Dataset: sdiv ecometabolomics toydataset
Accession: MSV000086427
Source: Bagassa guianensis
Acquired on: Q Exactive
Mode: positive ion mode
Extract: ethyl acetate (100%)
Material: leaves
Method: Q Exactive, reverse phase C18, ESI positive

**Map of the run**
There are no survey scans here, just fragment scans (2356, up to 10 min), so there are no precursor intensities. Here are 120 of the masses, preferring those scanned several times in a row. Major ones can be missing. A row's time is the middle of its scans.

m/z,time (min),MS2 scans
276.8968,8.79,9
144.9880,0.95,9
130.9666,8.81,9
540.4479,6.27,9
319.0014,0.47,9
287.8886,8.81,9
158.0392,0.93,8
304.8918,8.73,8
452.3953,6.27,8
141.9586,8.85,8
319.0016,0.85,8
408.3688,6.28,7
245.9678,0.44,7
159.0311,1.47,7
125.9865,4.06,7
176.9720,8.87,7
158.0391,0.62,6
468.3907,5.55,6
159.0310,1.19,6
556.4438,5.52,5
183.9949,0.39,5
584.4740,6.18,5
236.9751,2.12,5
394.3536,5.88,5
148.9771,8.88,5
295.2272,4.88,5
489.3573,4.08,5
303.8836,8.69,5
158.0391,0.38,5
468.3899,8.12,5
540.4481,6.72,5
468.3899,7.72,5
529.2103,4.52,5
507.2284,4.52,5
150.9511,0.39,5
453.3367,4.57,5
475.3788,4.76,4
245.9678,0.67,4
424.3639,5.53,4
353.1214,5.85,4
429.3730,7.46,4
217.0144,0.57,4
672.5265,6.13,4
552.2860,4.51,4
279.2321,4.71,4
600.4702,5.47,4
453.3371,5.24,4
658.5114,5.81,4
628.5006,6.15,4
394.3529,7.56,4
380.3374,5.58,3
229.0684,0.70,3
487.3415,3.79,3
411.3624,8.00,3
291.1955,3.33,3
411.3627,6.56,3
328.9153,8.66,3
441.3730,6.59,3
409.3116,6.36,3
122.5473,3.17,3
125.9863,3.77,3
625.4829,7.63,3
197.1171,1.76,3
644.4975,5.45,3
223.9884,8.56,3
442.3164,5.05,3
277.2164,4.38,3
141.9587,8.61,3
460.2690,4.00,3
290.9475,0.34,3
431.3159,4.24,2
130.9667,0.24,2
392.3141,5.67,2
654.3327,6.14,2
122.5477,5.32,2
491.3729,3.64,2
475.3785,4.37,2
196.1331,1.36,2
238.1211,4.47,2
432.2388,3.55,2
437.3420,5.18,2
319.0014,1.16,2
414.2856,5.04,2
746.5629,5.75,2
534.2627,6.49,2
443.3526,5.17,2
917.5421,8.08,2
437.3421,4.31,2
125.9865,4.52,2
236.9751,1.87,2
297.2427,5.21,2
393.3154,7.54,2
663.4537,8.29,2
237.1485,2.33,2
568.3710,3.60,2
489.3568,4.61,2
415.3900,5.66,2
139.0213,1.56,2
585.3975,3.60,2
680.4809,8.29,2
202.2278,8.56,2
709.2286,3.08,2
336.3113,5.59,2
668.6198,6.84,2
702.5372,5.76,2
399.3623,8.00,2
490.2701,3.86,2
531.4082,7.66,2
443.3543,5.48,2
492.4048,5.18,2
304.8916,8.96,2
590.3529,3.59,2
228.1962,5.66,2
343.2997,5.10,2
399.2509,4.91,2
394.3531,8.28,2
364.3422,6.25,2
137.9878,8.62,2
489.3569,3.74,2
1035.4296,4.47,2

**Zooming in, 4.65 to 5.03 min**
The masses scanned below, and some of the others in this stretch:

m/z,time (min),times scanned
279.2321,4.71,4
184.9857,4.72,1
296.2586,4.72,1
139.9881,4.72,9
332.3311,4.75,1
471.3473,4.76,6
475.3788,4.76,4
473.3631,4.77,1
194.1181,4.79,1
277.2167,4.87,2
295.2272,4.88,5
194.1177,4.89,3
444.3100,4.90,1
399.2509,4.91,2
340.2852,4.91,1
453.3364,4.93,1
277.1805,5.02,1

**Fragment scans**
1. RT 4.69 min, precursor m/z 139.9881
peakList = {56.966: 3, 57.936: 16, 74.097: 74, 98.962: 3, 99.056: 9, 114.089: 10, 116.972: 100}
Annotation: Likely inorganic or metal-containing ion. This scan alone may not settle the call. (p = 0.78)

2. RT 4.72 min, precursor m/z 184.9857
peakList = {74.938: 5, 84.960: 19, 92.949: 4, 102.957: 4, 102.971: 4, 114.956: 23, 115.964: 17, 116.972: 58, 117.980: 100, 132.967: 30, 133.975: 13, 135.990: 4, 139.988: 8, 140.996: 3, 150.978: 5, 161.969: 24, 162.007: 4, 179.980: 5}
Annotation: Likely inorganic or metal-containing ion. (p = 0.80)

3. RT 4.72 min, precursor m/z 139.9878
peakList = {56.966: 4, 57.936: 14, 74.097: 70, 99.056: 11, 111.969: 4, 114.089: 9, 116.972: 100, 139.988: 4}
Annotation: Likely inorganic or metal-containing ion. This scan alone may not settle the call. (p = 0.78)

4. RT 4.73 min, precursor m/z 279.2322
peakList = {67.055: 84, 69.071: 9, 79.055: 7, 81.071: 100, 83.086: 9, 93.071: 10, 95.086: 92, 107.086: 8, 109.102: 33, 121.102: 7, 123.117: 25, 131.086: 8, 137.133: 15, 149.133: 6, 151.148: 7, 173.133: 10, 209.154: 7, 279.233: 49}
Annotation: The ion is C18H31O2+. (p = 1.00) Likely class: Fatty Acyls.

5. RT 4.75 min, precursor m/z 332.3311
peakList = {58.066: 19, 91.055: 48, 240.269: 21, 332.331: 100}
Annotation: [M]+ of C23H42N: Benzyl-dimethyl-tetradecylammonium, CCCCCCCCCCCCCC[N+](C)(C)Cc1ccccc1, or an isomer much like it. (p = 0.97) Likely class: Benzene and substituted derivatives.

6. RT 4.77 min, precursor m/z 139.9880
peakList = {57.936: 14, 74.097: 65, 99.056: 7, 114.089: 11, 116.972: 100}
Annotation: Likely inorganic or metal-containing ion. This scan alone may not settle the call. (p = 0.78)

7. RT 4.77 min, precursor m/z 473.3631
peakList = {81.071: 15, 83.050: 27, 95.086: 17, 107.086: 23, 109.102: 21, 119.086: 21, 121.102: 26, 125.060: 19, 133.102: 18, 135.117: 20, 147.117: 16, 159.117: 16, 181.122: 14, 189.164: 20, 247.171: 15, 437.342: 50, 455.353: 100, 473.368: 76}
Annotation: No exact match. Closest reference: Protopanaxatriol, CC(C)=CCCC(C)(O)C1CCC2(C)C1C(O)CC1C3(C)CCC(O)C(C)(C)C3C(O)CC12C ([M+H-H2O]+ 459.3833), shifted by +13.9793 (+O -H2). 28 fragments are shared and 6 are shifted. That gives C30H49O4+. The scaffold is a hypothesis.

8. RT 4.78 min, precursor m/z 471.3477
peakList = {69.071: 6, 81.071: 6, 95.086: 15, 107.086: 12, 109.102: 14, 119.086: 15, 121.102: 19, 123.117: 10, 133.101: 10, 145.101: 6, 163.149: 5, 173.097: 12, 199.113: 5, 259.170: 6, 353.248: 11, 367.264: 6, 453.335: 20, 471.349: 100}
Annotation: C30H47O4+; most likely C30H46O4 as [M+H]+. No structure assigned. (p = 0.75).
Chance of each structure for C30H46O4 [M+H]+: CC(C)C(=O)CCC(C)C1CCC2(C)C3=C(C(=O)CC12C)C1(C)CCC(O)C(C)(C)C1CC3=O, p=0.07; enoxolone, CC1(C(=O)O)CCC2(C)CCC3(C)C(=CC(=O)C4C5(C)CCC(O)C(C)(C)C5CCC43C)C2C1, p=0.03; not listed, p=0.90

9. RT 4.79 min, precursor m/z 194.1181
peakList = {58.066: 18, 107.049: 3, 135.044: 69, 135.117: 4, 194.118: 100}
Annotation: Losses from the precursor: C3H9N to 135.044. C11H16NO2+; most likely C11H16NO2 as [M]+. No structure assigned. (p = 0.88).
Chance of each structure for C11H16NO2 [M]+: (4-carboxyphenyl)methyl-trimethylazanium, C[N+](C)(C)Cc1ccc(C(=O)O)cc1, p=0.57; (3-carboxyphenyl)methyl-trimethylazanium, C[N+](C)(C)Cc1cccc(C(=O)O)c1, p=0.06; not listed, p=0.37

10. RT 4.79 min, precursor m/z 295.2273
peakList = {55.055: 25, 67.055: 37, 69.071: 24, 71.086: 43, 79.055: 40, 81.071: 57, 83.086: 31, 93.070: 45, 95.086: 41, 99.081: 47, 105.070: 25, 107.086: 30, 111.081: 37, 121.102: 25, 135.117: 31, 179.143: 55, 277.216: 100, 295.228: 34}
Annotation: C18H31O3+; most likely C18H30O3 as [M+H]+. No structure assigned. (p = 0.91)

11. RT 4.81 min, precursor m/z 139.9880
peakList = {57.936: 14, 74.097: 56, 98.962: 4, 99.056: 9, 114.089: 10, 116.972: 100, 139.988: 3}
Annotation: Likely inorganic or metal-containing ion. This scan alone may not settle the call. (p = 0.78)

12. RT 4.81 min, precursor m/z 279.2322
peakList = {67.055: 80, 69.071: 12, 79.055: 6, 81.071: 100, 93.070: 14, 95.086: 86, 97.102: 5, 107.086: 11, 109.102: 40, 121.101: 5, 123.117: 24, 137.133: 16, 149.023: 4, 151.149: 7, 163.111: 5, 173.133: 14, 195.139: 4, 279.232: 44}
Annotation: The ion is C18H31O2+. (p = 1.00)

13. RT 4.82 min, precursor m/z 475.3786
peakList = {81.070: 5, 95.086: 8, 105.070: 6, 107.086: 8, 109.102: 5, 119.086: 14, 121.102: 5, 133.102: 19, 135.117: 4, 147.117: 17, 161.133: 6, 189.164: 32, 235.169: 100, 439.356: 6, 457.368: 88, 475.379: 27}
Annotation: Fragments: 457.368 C30H49O3+, 235.169 C15H23O2+, 189.164 C14H21+, 147.117 C11H15+, 133.102 C10H13+, 119.086 C9H11+. C30H51O4+; most likely C30H50O4 as [M+H]+. No structure assigned. (p = 0.79)

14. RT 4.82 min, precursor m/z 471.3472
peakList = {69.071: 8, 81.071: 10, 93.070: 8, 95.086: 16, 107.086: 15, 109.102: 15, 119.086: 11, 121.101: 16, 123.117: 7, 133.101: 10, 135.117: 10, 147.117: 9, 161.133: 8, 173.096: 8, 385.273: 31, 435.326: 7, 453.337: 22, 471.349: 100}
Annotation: The ion is C30H47O4+. (p = 1.00).
Chance of each structure for C30H46O4 [M+H]+: enoxolone, CC1(C(=O)O)CCC2(C)CCC3(C)C(=CC(=O)C4C5(C)CCC(O)C(C)(C)C5CCC43C)C2C1, p=0.22; Lippiolide, C=C(C)C1OC(=O)CC2(C)CCC3(C)C(CCC4C56CCC(O)(OC5)C(C)(C)C6CCC43C)C12, p=0.04; 11-Keto-beta-boswellic acid, CC1CCC2(C)CCC3(C)C(=CC(=O)C4C5(C)CCC(O)C(C)(C(=O)O)C5CCC43C)C2C1C, p=0.04; not listed, p=0.70

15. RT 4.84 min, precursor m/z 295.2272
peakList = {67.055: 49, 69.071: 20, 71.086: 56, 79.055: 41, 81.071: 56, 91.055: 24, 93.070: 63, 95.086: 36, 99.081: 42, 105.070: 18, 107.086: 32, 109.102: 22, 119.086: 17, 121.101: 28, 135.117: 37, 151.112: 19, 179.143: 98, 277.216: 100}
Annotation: C18H31O3+; most likely C18H30O3 as [M+H]+. No structure assigned. (p = 0.92)

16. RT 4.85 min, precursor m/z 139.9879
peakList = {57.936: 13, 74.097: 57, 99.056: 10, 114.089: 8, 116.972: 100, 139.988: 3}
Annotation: Likely inorganic or metal-containing ion. This scan alone may not settle the call. (p = 0.78)

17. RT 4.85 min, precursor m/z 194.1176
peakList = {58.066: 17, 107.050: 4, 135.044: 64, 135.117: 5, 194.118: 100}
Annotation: Losses from the precursor: C3H9N to 135.044. C11H16NO2+; most likely C11H16NO2 as [M]+. No structure assigned. (p = 0.88).
Chance of each structure for C11H16NO2 [M]+: (4-carboxyphenyl)methyl-trimethylazanium, C[N+](C)(C)Cc1ccc(C(=O)O)cc1, p=0.57; (3-carboxyphenyl)methyl-trimethylazanium, C[N+](C)(C)Cc1cccc(C(=O)O)c1, p=0.06; not listed, p=0.37

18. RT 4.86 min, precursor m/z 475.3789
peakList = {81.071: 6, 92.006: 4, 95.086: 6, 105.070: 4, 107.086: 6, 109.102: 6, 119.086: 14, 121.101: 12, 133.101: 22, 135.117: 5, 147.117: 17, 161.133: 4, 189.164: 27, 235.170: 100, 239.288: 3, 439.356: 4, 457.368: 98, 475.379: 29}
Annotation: C30H51O4+; most likely C30H50O4 as [M+H]+. No structure assigned. (p = 0.78)

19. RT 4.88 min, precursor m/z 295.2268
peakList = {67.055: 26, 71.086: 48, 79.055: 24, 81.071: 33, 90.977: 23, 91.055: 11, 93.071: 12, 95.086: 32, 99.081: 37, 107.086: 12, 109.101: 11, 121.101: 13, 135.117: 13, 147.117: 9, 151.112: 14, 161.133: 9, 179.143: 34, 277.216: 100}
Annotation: The ion is C18H31O3+. (p = 1.00)

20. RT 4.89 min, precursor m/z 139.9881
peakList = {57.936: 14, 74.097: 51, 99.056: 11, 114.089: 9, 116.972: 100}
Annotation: Likely inorganic or metal-containing ion. This scan alone may not settle the call. (p = 0.78)

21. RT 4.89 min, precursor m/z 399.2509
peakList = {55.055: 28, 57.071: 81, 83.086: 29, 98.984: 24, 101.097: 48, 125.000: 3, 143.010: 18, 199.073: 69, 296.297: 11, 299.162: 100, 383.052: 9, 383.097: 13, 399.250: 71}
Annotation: C18H39O7P, seen as [M+H]+. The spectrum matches Tri(butoxyethyl)phosphate, O(CCOCCCC)P(=O)(OCCOCCCC)OCCOCCCC (MSI level 2).

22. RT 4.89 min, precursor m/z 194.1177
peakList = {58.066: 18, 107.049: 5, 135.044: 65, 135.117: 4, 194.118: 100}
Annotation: Assigned product ions: 135.117 C10H15+, 135.044 C8H7O2+, 107.049 C7H7O+, 58.066 C3H8N+. C11H16NO2+; most likely C11H16NO2 as [M]+. No structure assigned. (p = 0.88).
Chance of each structure for C11H16NO2 [M]+: (4-carboxyphenyl)methyl-trimethylazanium, C[N+](C)(C)Cc1ccc(C(=O)O)cc1, p=0.57; (3-carboxyphenyl)methyl-trimethylazanium, C[N+](C)(C)Cc1cccc(C(=O)O)c1, p=0.06; not listed, p=0.37

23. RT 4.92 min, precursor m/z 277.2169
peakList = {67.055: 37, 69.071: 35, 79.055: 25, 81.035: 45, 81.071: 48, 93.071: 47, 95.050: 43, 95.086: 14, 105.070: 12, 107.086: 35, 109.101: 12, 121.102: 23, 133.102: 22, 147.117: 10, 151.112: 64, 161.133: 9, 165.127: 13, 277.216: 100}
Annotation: Elutes with scan 10, and the two masses fit one molecule, C18H30O3, as [M+H]+ there and [M+H-H2O]+ here. That would make the ion C18H29O2+.

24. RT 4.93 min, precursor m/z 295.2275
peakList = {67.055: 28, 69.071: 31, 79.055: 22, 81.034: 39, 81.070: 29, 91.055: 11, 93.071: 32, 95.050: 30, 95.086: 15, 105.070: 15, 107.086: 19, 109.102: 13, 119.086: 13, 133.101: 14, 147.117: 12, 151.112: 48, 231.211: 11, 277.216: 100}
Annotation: The ion is C18H31O3+. (p = 1.00)

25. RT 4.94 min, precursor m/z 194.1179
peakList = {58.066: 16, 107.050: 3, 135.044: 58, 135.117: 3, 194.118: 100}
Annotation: Losses from the precursor: C3H9N to 135.044. C11H16NO2+; most likely C11H16NO2 as [M]+. No structure assigned. (p = 0.88).
Chance of each structure for C11H16NO2 [M]+: (4-carboxyphenyl)methyl-trimethylazanium, C[N+](C)(C)Cc1ccc(C(=O)O)cc1, p=0.56; (3-carboxyphenyl)methyl-trimethylazanium, C[N+](C)(C)Cc1cccc(C(=O)O)c1, p=0.06; not listed, p=0.38

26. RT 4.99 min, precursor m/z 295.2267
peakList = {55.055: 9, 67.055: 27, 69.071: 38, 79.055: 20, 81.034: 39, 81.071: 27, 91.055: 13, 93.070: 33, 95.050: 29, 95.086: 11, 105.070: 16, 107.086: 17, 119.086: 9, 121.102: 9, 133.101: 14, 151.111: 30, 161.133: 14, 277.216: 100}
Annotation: Losses from the precursor: H2O to 277.216. Fragment formulas: 151.111 C10H15O+, 95.050 C6H7O+, 93.070 C7H9+, 81.071 C6H9+, 81.034 C5H5O+, 69.071 C5H9+. The ion is C18H31O3+. (p = 1.00)

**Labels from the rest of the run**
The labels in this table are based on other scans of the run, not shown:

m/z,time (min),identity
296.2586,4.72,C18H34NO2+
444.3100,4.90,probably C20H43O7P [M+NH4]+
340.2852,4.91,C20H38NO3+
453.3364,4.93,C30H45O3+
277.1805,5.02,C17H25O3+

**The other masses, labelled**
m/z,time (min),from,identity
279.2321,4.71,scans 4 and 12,C18H31O2+
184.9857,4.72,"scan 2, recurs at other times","probably an inorganic or metal-containing ion (perhaps background, or a peak's tail)"
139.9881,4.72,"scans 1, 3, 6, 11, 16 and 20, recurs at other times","probably an inorganic or metal-containing ion (perhaps background, or a peak's tail)"
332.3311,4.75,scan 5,"Benzyl-dimethyl-tetradecylammonium or an isomer, C23H42N [M]+, usually a lab contaminant"
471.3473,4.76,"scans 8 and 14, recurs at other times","probably C30H46O4 [M+H]+ (perhaps background, or a peak's tail)"
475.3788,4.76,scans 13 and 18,probably C30H50O4 [M+H]+
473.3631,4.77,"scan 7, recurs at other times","C30H49O4+ (perhaps background, or a peak's tail)"
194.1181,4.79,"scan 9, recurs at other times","probably C11H16NO2 [M]+ (perhaps background, or a peak's tail)"
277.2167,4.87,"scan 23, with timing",probably [M+H-H2O]+ of the molecule that gives 295.2272 (C18H30O3)
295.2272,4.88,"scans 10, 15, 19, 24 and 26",probably C18H30O3 [M+H]+
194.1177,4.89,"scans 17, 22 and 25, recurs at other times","probably C11H16NO2 [M]+ (perhaps background, or a peak's tail)"
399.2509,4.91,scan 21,"putatively Tri(butoxyethyl)phosphate, C18H39O7P [M+H]+, usually a lab contaminant"

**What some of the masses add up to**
- At 4.88 min, 2 masses probably come from one molecule, C18H30O3: 295.2272 [M+H]+ and 277.2167 [M+H-H2O]+.